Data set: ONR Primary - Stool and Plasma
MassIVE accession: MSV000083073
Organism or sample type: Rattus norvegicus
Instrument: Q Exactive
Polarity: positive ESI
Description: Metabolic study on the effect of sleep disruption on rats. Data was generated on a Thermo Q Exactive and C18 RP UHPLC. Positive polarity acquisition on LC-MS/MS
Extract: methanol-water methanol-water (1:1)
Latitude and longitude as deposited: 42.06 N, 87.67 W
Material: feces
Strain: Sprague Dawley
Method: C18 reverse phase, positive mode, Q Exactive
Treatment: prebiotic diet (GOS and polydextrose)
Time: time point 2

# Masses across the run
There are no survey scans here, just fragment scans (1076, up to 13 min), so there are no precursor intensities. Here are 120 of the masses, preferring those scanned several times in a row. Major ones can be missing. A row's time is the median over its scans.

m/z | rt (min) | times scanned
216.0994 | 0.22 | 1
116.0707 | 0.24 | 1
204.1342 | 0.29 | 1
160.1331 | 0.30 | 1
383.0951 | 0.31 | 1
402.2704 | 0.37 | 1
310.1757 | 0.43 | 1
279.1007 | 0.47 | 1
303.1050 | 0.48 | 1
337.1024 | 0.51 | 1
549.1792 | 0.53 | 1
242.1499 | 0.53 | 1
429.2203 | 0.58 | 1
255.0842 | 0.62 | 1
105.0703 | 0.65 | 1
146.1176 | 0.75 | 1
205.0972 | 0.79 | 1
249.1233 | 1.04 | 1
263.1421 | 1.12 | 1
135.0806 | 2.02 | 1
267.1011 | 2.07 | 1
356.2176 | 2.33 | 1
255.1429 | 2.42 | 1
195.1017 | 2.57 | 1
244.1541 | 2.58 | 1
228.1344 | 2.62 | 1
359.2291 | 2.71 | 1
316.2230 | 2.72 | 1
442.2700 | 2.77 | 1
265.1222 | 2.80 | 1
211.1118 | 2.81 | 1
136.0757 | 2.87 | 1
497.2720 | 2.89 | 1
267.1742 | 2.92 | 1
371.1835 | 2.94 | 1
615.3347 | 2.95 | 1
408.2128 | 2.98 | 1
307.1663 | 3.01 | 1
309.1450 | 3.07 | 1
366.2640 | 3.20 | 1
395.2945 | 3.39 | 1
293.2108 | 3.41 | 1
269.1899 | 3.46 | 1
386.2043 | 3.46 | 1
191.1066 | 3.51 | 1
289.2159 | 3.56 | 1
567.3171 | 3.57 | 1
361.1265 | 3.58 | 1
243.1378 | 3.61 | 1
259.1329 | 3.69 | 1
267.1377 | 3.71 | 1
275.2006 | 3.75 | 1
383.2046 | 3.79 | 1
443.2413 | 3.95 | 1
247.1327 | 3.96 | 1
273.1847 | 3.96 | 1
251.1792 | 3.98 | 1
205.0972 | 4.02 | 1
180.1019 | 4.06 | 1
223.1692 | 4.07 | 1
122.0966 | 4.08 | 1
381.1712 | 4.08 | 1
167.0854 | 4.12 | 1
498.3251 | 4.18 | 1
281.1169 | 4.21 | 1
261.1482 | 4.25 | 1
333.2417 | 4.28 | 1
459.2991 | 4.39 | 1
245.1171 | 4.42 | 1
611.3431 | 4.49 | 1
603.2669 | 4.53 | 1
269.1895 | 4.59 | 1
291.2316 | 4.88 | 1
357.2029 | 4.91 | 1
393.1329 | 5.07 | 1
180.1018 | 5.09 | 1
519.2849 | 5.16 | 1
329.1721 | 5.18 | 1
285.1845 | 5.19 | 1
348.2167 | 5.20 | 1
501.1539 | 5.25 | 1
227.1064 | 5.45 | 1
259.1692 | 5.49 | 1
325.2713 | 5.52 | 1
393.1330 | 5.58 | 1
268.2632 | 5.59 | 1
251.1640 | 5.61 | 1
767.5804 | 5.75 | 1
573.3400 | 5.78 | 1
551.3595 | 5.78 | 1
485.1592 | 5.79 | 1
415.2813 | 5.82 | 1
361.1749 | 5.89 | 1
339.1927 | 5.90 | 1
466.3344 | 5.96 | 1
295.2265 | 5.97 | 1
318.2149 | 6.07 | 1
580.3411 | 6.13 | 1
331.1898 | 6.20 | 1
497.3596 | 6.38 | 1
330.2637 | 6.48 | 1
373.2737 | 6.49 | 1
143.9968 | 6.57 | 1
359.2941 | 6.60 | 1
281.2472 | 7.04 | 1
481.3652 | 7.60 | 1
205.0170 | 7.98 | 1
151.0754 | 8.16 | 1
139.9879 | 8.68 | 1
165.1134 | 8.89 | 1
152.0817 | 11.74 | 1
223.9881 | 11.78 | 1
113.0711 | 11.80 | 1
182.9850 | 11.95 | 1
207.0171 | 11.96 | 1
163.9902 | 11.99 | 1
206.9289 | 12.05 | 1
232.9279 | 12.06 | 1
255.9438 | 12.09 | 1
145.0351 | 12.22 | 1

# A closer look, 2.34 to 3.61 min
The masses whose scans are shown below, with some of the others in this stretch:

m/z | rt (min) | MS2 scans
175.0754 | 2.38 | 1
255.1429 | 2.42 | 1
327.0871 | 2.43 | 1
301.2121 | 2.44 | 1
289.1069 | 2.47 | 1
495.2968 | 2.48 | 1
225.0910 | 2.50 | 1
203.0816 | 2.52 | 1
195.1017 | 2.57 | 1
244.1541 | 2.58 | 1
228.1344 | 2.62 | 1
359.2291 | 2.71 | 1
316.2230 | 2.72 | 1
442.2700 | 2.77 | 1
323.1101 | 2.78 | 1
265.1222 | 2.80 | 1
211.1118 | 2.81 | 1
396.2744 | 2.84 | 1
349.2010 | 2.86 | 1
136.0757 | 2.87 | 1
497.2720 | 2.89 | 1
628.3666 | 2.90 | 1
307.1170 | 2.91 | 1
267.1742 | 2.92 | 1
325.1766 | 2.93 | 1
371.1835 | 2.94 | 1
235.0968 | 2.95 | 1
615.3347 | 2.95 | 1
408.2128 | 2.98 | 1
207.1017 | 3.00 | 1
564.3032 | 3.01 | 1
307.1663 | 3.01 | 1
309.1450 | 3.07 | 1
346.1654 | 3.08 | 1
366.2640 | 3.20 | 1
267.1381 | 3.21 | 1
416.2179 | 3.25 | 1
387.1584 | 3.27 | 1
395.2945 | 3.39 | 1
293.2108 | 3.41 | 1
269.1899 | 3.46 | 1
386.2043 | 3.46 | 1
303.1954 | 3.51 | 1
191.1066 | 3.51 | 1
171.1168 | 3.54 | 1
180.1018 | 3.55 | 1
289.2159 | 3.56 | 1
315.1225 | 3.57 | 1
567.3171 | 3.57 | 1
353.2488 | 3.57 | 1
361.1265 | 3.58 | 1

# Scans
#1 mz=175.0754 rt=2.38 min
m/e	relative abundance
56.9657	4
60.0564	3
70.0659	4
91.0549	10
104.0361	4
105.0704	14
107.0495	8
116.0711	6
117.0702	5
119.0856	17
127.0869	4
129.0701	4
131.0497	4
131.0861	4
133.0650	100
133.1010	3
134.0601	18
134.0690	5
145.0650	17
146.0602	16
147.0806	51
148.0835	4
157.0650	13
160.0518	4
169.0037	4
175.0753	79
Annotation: The ion is C11H11O2+.
Peak formulas, by exact mass:
91.0549 = C7H7+ (loss of C4H4O2)
105.0704 = C8H9+ (loss of C3H2O2)
107.0495 = C7H7O+ (loss of C4H4O)
117.0702 = C9H9+ (loss of C2H2O2)
119.0856 = C9H11+ (loss of C2O2)
131.0497 = C9H7O+ (loss of C2H4O)
133.0650 = C9H9O+ (loss of C2H2O)
145.0650 = C10H9O+ (loss of CH2O)
147.0806 = C10H11O+ (loss of CO)
157.0650 = C11H9O+ (loss of H2O)
175.0753 = precursor

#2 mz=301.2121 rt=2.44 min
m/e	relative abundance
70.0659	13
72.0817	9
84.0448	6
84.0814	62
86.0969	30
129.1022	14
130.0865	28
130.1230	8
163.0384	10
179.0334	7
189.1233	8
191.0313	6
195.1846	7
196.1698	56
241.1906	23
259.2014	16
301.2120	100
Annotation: C15H29N2O4+; most likely C15H28N2O4 as [M+H]+. No structure assigned. Likely class: Carboxylic acids and derivatives.
Peak formulas, by exact mass:
70.0659 = C4H8N+
72.0817 = C4H10N+
84.0448 = C4H6NO+
84.0814 = C5H10N+
86.0969 = C5H12N+
129.1022 = C6H13N2O+ (loss of C9H16O3)
130.0865 = C6H12NO2+ (loss of C9H17NO2)
130.1230 = C7H16NO+ (loss of C8H13NO3)
163.0384 = C9H7O3+
189.1233 = C8H17N2O3+ (loss of C7H12O)
196.1698 = C12H22NO+ (loss of C3H7NO3)
241.1906 = C13H25N2O2+ (loss of C2H4O2)
259.2014 = C13H27N2O3+ (loss of C2H2O)
301.2120 = precursor
Candidates for C15H28N2O4 [M+H]+, with the chance of each:
CCCCCCC(=O)NCCCCC(NC(C)=O)C(=O)O (in silico): 0.15
CC(=O)CCCCCNCCCCC(NC(C)=O)C(=O)O (in silico): 0.03
other: 0.82

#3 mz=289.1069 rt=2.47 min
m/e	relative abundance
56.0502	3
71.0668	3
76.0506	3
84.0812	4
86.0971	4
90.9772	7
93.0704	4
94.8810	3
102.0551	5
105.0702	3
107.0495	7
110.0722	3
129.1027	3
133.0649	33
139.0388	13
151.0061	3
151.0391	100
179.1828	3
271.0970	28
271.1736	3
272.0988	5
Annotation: C16H17O5+; most likely C16H16O5 as [M+H]+. No structure assigned.
Peak formulas, by exact mass:
93.0704 = C7H9+ (loss of C9H8O5)
107.0495 = C7H7O+ (loss of C9H10O4)
133.0649 = C9H9O+ (loss of C7H8O4)
139.0388 = C7H7O3+ (loss of C9H10O2)
151.0391 = C8H7O3+ (loss of C8H10O2)
271.0970 = C16H15O4+ (loss of H2O)

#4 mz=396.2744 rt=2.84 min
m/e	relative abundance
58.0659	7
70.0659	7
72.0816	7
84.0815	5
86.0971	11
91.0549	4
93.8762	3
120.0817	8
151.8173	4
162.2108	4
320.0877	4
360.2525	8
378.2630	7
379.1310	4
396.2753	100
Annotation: The ion is C22H38NO5+.
Peak formulas, by exact mass:
58.0659 = C3H8N+
70.0659 = C4H8N+
72.0816 = C4H10N+
84.0815 = C5H10N+
86.0971 = C5H12N+
91.0549 = C7H7+
120.0817 = C8H10N+
396.2753 = precursor

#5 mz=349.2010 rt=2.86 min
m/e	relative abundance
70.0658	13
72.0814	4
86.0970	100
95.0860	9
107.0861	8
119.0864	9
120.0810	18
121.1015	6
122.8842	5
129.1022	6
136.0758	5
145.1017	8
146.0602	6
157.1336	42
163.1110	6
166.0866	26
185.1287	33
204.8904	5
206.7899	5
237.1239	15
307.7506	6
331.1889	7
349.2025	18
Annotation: Fragments with one fitting formula: 157.1336 C8H17N2O+, 145.1017 C11H13+, 136.0758 C8H10NO+, 129.1022 C6H13N2O+, 121.1015 C9H13+, 120.0810 C8H10N+, 107.0861 C8H11+, 95.0860 C7H11+, 86.0970 C5H12N+. Possible markers: 120.0810 (phenylalanine immonium), 86.0970 (leucine or isoleucine immonium). Formula: undetermined. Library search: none.

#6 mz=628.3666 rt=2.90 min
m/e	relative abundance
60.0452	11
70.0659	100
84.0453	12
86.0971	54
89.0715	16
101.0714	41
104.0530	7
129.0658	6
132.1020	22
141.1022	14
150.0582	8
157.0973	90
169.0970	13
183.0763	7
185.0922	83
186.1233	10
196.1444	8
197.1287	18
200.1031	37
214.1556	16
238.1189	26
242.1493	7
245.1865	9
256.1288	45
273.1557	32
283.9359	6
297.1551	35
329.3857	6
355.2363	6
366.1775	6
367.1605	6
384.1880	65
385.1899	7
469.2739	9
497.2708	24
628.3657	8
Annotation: C28H50N7O9+; most likely C28H49N7O9 as [M+H]+. No structure assigned.
Peak formulas, by exact mass:
60.0452 = C2H6NO+
70.0659 = C4H8N+
84.0453 = C4H6NO+
86.0971 = C5H12N+
89.0715 = C3H9N2O+
101.0714 = C4H9N2O+
129.0658 = C5H9N2O2+
132.1020 = C6H14NO2+
141.1022 = C7H13N2O+
157.0973 = C7H13N2O2+
169.0970 = C8H13N2O2+
183.0763 = C8H11N2O3+
185.0922 = C8H13N2O3+
186.1233 = C8H16N3O2+
196.1444 = C10H18N3O+
197.1287 = C10H17N2O2+
200.1031 = C8H14N3O3+
214.1556 = C10H20N3O2+
238.1189 = C11H16N3O3+
245.1865 = C12H25N2O3+
256.1288 = C11H18N3O4+
273.1557 = C11H21N4O4+
297.1551 = C12H25O8+
384.1880 = C16H26N5O6+
628.3657 = precursor

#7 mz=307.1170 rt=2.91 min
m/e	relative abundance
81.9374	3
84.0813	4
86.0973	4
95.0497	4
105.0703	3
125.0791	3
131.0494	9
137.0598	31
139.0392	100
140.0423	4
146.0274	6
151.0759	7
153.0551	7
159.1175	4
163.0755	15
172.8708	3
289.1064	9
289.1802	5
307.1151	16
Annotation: C16H19O6+; most likely C16H18O6 as [M+H]+. No structure assigned. Likely class: Linear 1,3-diarylpropanoids.
Peak formulas, by exact mass:
131.0494 = C9H7O+ (loss of C7H12O5)
137.0598 = C8H9O2+ (loss of C8H10O4)
139.0392 = C7H7O3+ (loss of C9H12O3)
151.0759 = C9H11O2+ (loss of C7H8O4)
153.0551 = C8H9O3+ (loss of C8H10O3)
159.1175 = C12H15+ (loss of C4H4O6)
163.0755 = C10H11O2+ (loss of C6H8O4)
307.1151 = precursor
Candidates for C16H18O6 [M+H]+, with the chance of each:
COc1cc(CC(O)Cc2c(O)cc(O)cc2O)ccc1O (in silico): 0.18
COc1ccc(C(CCO)c2c(O)cc(O)cc2O)cc1O: 0.05
other: 0.77

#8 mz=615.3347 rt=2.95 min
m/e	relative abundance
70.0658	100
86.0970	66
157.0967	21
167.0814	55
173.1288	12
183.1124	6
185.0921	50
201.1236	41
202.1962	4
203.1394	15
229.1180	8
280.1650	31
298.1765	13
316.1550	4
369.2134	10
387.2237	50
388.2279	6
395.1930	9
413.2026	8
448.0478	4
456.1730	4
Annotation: C27H47N6O10+; most likely C27H46N6O10 as [M+H]+. No structure assigned.
Peak formulas, by exact mass:
70.0658 = C4H8N+
86.0970 = C5H12N+
157.0967 = C7H13N2O2+
167.0814 = C8H11N2O2+
173.1288 = C8H17N2O2+
183.1124 = C9H15N2O2+
185.0921 = C8H13N2O3+
201.1236 = C9H17N2O3+
203.1394 = C9H19N2O3+
229.1180 = C10H17N2O4+
280.1650 = C12H20N6O2+•
298.1765 = C14H24N3O4+
413.2026 = C18H29N4O7+
456.1730 = C18H26N5O9+ (loss of C9H21NO)

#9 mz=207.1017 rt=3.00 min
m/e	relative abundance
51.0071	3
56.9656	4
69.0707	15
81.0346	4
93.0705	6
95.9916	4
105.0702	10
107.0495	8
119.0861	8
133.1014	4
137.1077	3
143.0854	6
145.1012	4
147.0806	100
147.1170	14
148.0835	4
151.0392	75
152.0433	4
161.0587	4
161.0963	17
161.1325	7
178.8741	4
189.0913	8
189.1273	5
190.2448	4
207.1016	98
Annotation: The ion is C12H15O3+. This scan alone may not settle the call.
Peak formulas, by exact mass:
69.0707 = C5H9+ (loss of C7H6O3)
93.0705 = C7H9+ (loss of C5H6O3)
105.0702 = C8H9+ (loss of C4H6O3)
107.0495 = C7H7O+ (loss of C5H8O2)
119.0861 = C9H11+ (loss of C3H4O3)
133.1014 = C10H13+ (loss of C2H2O3)
143.0854 = C11H11+ (loss of CH2O2 + H2O)
147.0806 = C10H11O+ (loss of C2H4O2)
151.0392 = C8H7O3+ (loss of C4H8)
161.0963 = C11H13O+ (loss of CH2O2)
189.0913 = C12H13O2+ (loss of H2O)
207.1016 = precursor

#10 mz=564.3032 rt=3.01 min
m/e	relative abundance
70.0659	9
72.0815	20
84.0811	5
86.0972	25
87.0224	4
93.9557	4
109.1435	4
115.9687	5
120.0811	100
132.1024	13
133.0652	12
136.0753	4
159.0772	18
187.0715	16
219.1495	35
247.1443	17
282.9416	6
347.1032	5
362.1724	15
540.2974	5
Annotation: C27H42N5O8+; most likely C27H41N5O8 as [M+H]+. No structure assigned. Likely class: Carboxylic acids and derivatives.
Peak formulas, by exact mass:
70.0659 = C4H8N+
72.0815 = C4H10N+
84.0811 = C5H10N+
86.0972 = C5H12N+
120.0811 = C8H10N+
132.1024 = C6H14NO2+
133.0652 = C9H9O+
136.0753 = C8H10NO+
159.0772 = C6H11N2O3+
187.0715 = C7H11N2O4+
219.1495 = C13H19N2O+
247.1443 = C14H19N2O2+
362.1724 = C18H24N3O5+

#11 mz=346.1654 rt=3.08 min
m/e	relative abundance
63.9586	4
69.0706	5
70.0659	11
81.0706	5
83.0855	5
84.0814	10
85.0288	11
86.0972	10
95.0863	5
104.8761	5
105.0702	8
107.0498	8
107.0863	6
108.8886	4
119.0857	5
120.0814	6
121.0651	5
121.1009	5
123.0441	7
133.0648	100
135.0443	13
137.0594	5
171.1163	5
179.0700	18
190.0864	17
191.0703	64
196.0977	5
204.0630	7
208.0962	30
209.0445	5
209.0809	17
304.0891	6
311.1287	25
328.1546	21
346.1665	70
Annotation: Best ion formula, uncertain: C19H24NO5+.
Peak formulas, by exact mass:
69.0706 = C5H9+
70.0659 = C4H8N+
81.0706 = C6H9+
83.0855 = C6H11+
84.0814 = C5H10N+
85.0288 = C4H5O2+
86.0972 = C5H12N+
95.0863 = C7H11+
105.0702 = C8H9+
107.0498 = C7H7O+
107.0863 = C8H11+
119.0857 = C9H11+
120.0814 = C8H10N+
121.0651 = C8H9O+
121.1009 = C9H13+
123.0441 = C7H7O2+
133.0648 = C9H9O+
135.0443 = C8H7O2+
137.0594 = C8H9O2+
171.1163 = C13H15+ (loss of C6H9NO5)
179.0700 = C10H11O3+ (loss of C9H13NO2)
190.0864 = C11H12NO2+ (loss of C8H12O3)
191.0703 = C11H11O3+ (loss of C8H13NO2)
196.0977 = C10H14NO3+ (loss of C9H10O2)
209.0445 = C10H9O5+ (loss of C9H15N)
209.0809 = C11H13O4+ (loss of C8H11NO)
311.1287 = C19H19O4+ (loss of H2O + NH3)
328.1546 = C19H22NO4+ (loss of H2O)
346.1665 = precursor

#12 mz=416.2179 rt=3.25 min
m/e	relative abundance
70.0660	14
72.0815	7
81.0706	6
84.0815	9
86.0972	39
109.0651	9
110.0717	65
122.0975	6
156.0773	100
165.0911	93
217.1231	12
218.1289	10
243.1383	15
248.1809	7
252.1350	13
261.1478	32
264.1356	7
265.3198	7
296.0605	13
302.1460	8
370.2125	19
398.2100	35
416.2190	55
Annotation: C22H30N3O5+; most likely C22H29N3O5 as [M+H]+. No structure assigned. Likely class: Carboxylic acids and derivatives.
Peak formulas, by exact mass:
70.0660 = C4H8N+
72.0815 = C4H10N+
81.0706 = C6H9+
84.0815 = C5H10N+
86.0972 = C5H12N+
109.0651 = C7H9O+
110.0717 = C5H8N3+
122.0975 = C8H12N+
156.0773 = C6H10N3O2+
165.0911 = C10H13O2+
217.1231 = C14H17O2+ (loss of C8H13N3O3)
218.1289 = C12H16N3O+ (loss of C10H14O4)
243.1383 = C16H19O2+ (loss of C6H11N3O3)
252.1350 = C12H18N3O3+ (loss of C10H12O2)
261.1478 = C14H19N3O2+•
264.1356 = C13H18N3O3+ (loss of C9H12O2)
370.2125 = C21H28N3O3+ (loss of CH2O2)
416.2190 = precursor
Candidates for C22H29N3O5 [M+H]+, with the chance of each:
Cc1c(C)c2c(c(C)c1O)CCC(C)(CCC(=O)NC(Cc1cnc[nH]1)C(=O)O)O2 (in silico): 0.21
other: 0.79

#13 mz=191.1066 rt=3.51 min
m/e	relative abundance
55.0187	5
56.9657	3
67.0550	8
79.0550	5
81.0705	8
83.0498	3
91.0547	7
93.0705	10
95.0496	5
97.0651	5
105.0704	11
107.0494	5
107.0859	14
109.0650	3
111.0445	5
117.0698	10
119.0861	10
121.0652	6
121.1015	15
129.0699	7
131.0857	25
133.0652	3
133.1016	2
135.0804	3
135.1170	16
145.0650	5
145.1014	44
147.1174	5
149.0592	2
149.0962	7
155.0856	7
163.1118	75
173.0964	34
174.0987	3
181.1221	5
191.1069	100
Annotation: The ion is C12H15O2+.
Peak formulas, by exact mass:
55.0187 = C3H3O+ (loss of C9H12O)
67.0550 = C5H7+ (loss of C7H8O2)
79.0550 = C6H7+ (loss of C6H8O2)
81.0705 = C6H9+ (loss of C6H6O2)
83.0498 = C5H7O+ (loss of C7H8O)
91.0547 = C7H7+ (loss of C5H8O2)
93.0705 = C7H9+ (loss of C5H6O2)
95.0496 = C6H7O+ (loss of C6H8O)
97.0651 = C6H9O+ (loss of C6H6O)
105.0704 = C8H9+ (loss of C4H6O2)
107.0494 = C7H7O+ (loss of C5H8O)
107.0859 = C8H11+ (loss of C4H4O2)
111.0445 = C6H7O2+ (loss of C6H8)
117.0698 = C9H9+ (loss of C3H6O2)
119.0861 = C9H11+ (loss of C3H4O2)
121.0652 = C8H9O+ (loss of C4H6O)
121.1015 = C9H13+ (loss of C3H2O2)
129.0699 = C10H9+ (loss of C2H6O2)
131.0857 = C10H11+ (loss of C2H4O2)
135.1170 = C10H15+ (loss of C2O2)
145.0650 = C10H9O+ (loss of C2H6O)
145.1014 = C11H13+ (loss of CH2O2)
147.1174 = C11H15+ (loss of CO2)
149.0962 = C10H13O+ (loss of C2H2O)
155.0856 = C12H11+ (loss of 2 H2O)
163.1118 = C11H15O+ (loss of CO)
173.0964 = C12H13O+ (loss of H2O)
191.1069 = precursor
Candidates, with the chance of each:
CCC=Cc1oc(O)c2c1CCC=C2 as [M+H]+: 0.09
O=C1CC2CCC(=O)C2CC=CCCO1 as [M+H-H2O]+: 0.05
O=C(O)CCCCCCC1=CC=CC1=O as [M+H-H2O]+ (in silico): 0.04
other: 0.82

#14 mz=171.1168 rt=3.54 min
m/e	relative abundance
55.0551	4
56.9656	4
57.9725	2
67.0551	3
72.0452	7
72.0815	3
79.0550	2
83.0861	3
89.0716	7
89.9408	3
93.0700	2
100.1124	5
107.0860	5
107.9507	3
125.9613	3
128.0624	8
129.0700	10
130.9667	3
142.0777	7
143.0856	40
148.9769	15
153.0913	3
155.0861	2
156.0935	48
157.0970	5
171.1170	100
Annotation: The ion is C13H15+.
Peak formulas, by exact mass:
55.0551 = C4H7+ (loss of C9H8)
67.0551 = C5H7+ (loss of C8H8)
79.0550 = C6H7+ (loss of C7H8)
83.0861 = C6H11+ (loss of C7H4)
93.0700 = C7H9+ (loss of C6H6)
107.0860 = C8H11+ (loss of C5H4)
128.0624 = C10H8+•
129.0700 = C10H9+ (loss of C3H6)
142.0777 = C11H10+•
143.0856 = C11H11+ (loss of C2H4)
155.0861 = C12H11+ (loss of CH4)
156.0935 = C12H12+•
171.1170 = precursor

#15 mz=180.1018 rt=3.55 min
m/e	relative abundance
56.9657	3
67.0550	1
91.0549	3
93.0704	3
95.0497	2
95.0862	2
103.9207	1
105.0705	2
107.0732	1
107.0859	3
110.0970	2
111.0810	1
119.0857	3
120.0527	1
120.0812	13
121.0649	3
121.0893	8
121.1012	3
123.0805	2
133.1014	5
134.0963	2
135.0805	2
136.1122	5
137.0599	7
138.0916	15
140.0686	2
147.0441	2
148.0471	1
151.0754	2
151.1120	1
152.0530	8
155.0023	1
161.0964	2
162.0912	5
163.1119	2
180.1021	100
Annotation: The ion is C10H14NO2+.
Peak formulas, by exact mass:
67.0550 = C5H7+ (loss of C5H7NO2)
91.0549 = C7H7+ (loss of C3H7NO2)
93.0704 = C7H9+ (loss of C3H5NO2)
95.0497 = C6H7O+ (loss of C4H7NO)
95.0862 = C7H11+ (loss of C3H3NO2)
105.0705 = C8H9+ (loss of C2H5NO2)
107.0859 = C8H11+ (loss of C2H3NO2)
110.0970 = C7H12N+ (loss of C3H2O2)
111.0810 = C7H11O+ (loss of C3H3NO)
119.0857 = C9H11+ (loss of CH3NO2)
120.0812 = C8H10N+ (loss of C2H4O2)
121.0649 = C8H9O+ (loss of C2H5NO)
121.0893 = C8H11N+•
121.1012 = C9H13+ (loss of CHNO2)
123.0805 = C8H11O+ (loss of C2H3NO)
134.0963 = C9H12N+ (loss of CH2O2)
135.0805 = C9H11O+ (loss of CH3NO)
136.1122 = C9H14N+ (loss of CO2)
137.0599 = C8H9O2+ (loss of C2H5N)
138.0916 = C8H12NO+ (loss of C2H2O)
151.0754 = C9H11O2+ (loss of CH3N)
162.0912 = C10H12NO+ (loss of H2O)
180.1021 = precursor

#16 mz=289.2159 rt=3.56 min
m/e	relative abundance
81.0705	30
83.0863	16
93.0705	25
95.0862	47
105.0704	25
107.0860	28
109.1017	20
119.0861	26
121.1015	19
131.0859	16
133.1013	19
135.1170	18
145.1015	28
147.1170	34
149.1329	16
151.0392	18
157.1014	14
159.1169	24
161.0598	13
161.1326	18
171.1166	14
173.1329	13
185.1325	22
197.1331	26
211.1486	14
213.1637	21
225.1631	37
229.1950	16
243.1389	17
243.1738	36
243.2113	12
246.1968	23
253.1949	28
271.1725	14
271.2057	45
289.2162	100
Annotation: The ion is C19H29O2+.
Peak formulas, by exact mass:
81.0705 = C6H9+
83.0863 = C6H11+
93.0705 = C7H9+ (loss of C12H20O2)
95.0862 = C7H11+ (loss of C12H18O2)
105.0704 = C8H9+ (loss of C11H20O2)
107.0860 = C8H11+ (loss of C11H18O2)
109.1017 = C8H13+ (loss of C11H16O2)
119.0861 = C9H11+ (loss of C10H18O2)
121.1015 = C9H13+ (loss of C10H16O2)
131.0859 = C10H11+ (loss of C9H18O2)
133.1013 = C10H13+ (loss of C9H16O2)
135.1170 = C10H15+ (loss of C9H14O2)
145.1015 = C11H13+ (loss of C8H16O2)
147.1170 = C11H15+ (loss of C8H14O2)
149.1329 = C11H17+ (loss of C8H12O2)
157.1014 = C12H13+ (loss of C7H16O2)
159.1169 = C12H15+ (loss of C7H14O2)
161.0598 = C10H9O2+ (loss of C9H20)
161.1326 = C12H17+ (loss of C7H12O2)
171.1166 = C13H15+ (loss of C6H14O2)
173.1329 = C13H17+ (loss of C6H12O2)
185.1325 = C14H17+ (loss of C5H12O2)
211.1486 = C16H19+
213.1637 = C16H21+ (loss of C3H8O2)
229.1950 = C17H25+ (loss of C2H4O2)
243.1738 = C17H23O+ (loss of C2H6O)
243.2113 = C18H27+ (loss of CH2O2)
253.1949 = C19H25+ (loss of 2 H2O)
271.2057 = C19H27O+ (loss of H2O)
289.2162 = precursor
Candidates for C19H30O3 [M+H-H2O]+, with the chance of each:
Oxandrolone, CC12COC(=O)CC1CCC1C2CCC2(C)C1CCC2(C)O: 0.10
other: 0.90

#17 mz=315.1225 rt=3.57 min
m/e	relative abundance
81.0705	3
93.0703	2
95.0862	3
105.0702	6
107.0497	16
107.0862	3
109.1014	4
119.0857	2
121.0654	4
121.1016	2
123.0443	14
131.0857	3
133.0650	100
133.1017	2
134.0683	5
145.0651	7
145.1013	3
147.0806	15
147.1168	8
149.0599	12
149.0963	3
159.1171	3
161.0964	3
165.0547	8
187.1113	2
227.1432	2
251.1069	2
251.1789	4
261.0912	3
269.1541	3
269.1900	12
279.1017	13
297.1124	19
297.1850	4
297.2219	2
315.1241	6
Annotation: The ion is C18H19O5+. Likely class: Furanoid lignans.
Peak formulas, by exact mass:
105.0702 = C8H9+
107.0497 = C7H7O+
123.0443 = C7H7O2+ (loss of C11H12O3)
133.0650 = C9H9O+ (loss of C9H10O4)
145.0651 = C10H9O+ (loss of C8H10O4)
147.0806 = C10H11O+ (loss of C8H8O4)
147.1168 = C11H15+ (loss of C7H4O5)
149.0599 = C9H9O2+ (loss of C9H10O3)
165.0547 = C9H9O3+ (loss of C9H10O2)
279.1017 = C18H15O3+ (loss of 2 H2O)
297.1124 = C18H17O4+ (loss of H2O)
315.1241 = precursor

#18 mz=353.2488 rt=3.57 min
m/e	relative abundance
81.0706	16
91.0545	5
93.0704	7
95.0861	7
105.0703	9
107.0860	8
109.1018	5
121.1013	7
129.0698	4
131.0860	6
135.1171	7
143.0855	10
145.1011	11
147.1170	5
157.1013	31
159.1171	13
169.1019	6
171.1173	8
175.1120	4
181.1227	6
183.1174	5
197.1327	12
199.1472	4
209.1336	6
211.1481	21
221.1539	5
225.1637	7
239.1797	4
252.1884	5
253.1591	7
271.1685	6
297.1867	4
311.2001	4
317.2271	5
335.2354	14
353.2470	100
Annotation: The ion is C24H33O2+.
Peak formulas, by exact mass:
81.0706 = C6H9+
91.0545 = C7H7+
93.0704 = C7H9+
95.0861 = C7H11+
105.0703 = C8H9+
107.0860 = C8H11+
109.1018 = C8H13+
121.1013 = C9H13+
129.0698 = C10H9+
131.0860 = C10H11+
135.1171 = C10H15+
143.0855 = C11H11+
145.1011 = C11H13+
147.1170 = C11H15+
157.1013 = C12H13+ (loss of C12H20O2)
159.1171 = C12H15+ (loss of C12H18O2)
169.1019 = C13H13+ (loss of C11H20O2)
171.1173 = C13H15+ (loss of C11H18O2)
175.1120 = C12H15O+ (loss of C12H18O)
181.1227 = C11H17O2+ (loss of C13H16)
183.1174 = C14H15+ (loss of C10H18O2)
197.1327 = C15H17+ (loss of C9H16O2)
209.1336 = C16H17+ (loss of C8H16O2)
211.1481 = C16H19+ (loss of C8H14O2)
221.1539 = C14H21O2+ (loss of C10H12)
225.1637 = C17H21+ (loss of C7H12O2)
239.1797 = C18H23+ (loss of C6H10O2)
252.1884 = C19H24+•
253.1591 = C18H21O+ (loss of C6H12O)
317.2271 = C24H29+ (loss of 2 H2O)
353.2470 = precursor

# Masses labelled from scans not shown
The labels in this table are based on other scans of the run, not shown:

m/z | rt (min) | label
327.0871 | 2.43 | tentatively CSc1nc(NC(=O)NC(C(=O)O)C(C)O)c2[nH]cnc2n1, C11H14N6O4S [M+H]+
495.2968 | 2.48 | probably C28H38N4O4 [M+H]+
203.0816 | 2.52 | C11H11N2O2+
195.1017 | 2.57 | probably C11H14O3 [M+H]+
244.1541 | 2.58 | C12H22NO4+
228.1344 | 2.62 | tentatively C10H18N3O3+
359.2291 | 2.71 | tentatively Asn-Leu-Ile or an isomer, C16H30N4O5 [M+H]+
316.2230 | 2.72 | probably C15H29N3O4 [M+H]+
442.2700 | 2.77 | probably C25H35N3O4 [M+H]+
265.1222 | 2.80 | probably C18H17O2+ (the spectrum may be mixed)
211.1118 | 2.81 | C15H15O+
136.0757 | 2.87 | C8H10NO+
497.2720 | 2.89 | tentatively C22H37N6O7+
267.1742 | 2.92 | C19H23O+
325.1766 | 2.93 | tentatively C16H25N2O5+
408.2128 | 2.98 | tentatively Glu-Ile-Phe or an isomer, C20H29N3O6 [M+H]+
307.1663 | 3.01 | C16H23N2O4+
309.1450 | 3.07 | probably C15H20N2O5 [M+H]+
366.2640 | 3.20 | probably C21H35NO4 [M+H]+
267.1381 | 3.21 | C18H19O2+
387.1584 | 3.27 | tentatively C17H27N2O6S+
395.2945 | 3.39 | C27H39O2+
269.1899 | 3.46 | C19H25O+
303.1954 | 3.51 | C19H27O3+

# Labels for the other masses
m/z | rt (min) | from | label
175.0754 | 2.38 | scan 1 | C11H11O2+
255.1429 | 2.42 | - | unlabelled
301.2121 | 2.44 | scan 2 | probably C15H28N2O4 [M+H]+
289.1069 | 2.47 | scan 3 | probably C16H16O5 [M+H]+
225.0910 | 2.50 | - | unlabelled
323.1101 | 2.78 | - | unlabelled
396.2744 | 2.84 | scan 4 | C22H38NO5+
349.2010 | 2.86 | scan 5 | unlabelled
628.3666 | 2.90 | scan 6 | probably C28H49N7O9 [M+H]+
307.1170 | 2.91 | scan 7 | probably C16H18O6 [M+H]+
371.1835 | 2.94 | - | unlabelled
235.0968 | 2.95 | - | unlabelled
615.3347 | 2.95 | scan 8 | probably C27H46N6O10 [M+H]+
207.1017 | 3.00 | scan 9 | probably C12H15O3+
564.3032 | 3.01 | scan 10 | probably C27H41N5O8 [M+H]+
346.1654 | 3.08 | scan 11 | tentatively C19H24NO5+
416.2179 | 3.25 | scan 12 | probably C22H29N3O5 [M+H]+
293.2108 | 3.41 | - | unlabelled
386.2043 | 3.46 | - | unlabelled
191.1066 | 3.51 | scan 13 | C12H15O2+
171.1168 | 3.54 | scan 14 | C13H15+
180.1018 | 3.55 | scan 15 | C10H14NO2+
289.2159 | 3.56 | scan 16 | C19H29O2+
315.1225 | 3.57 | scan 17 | C18H19O5+
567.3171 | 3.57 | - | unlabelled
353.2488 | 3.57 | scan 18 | C24H33O2+
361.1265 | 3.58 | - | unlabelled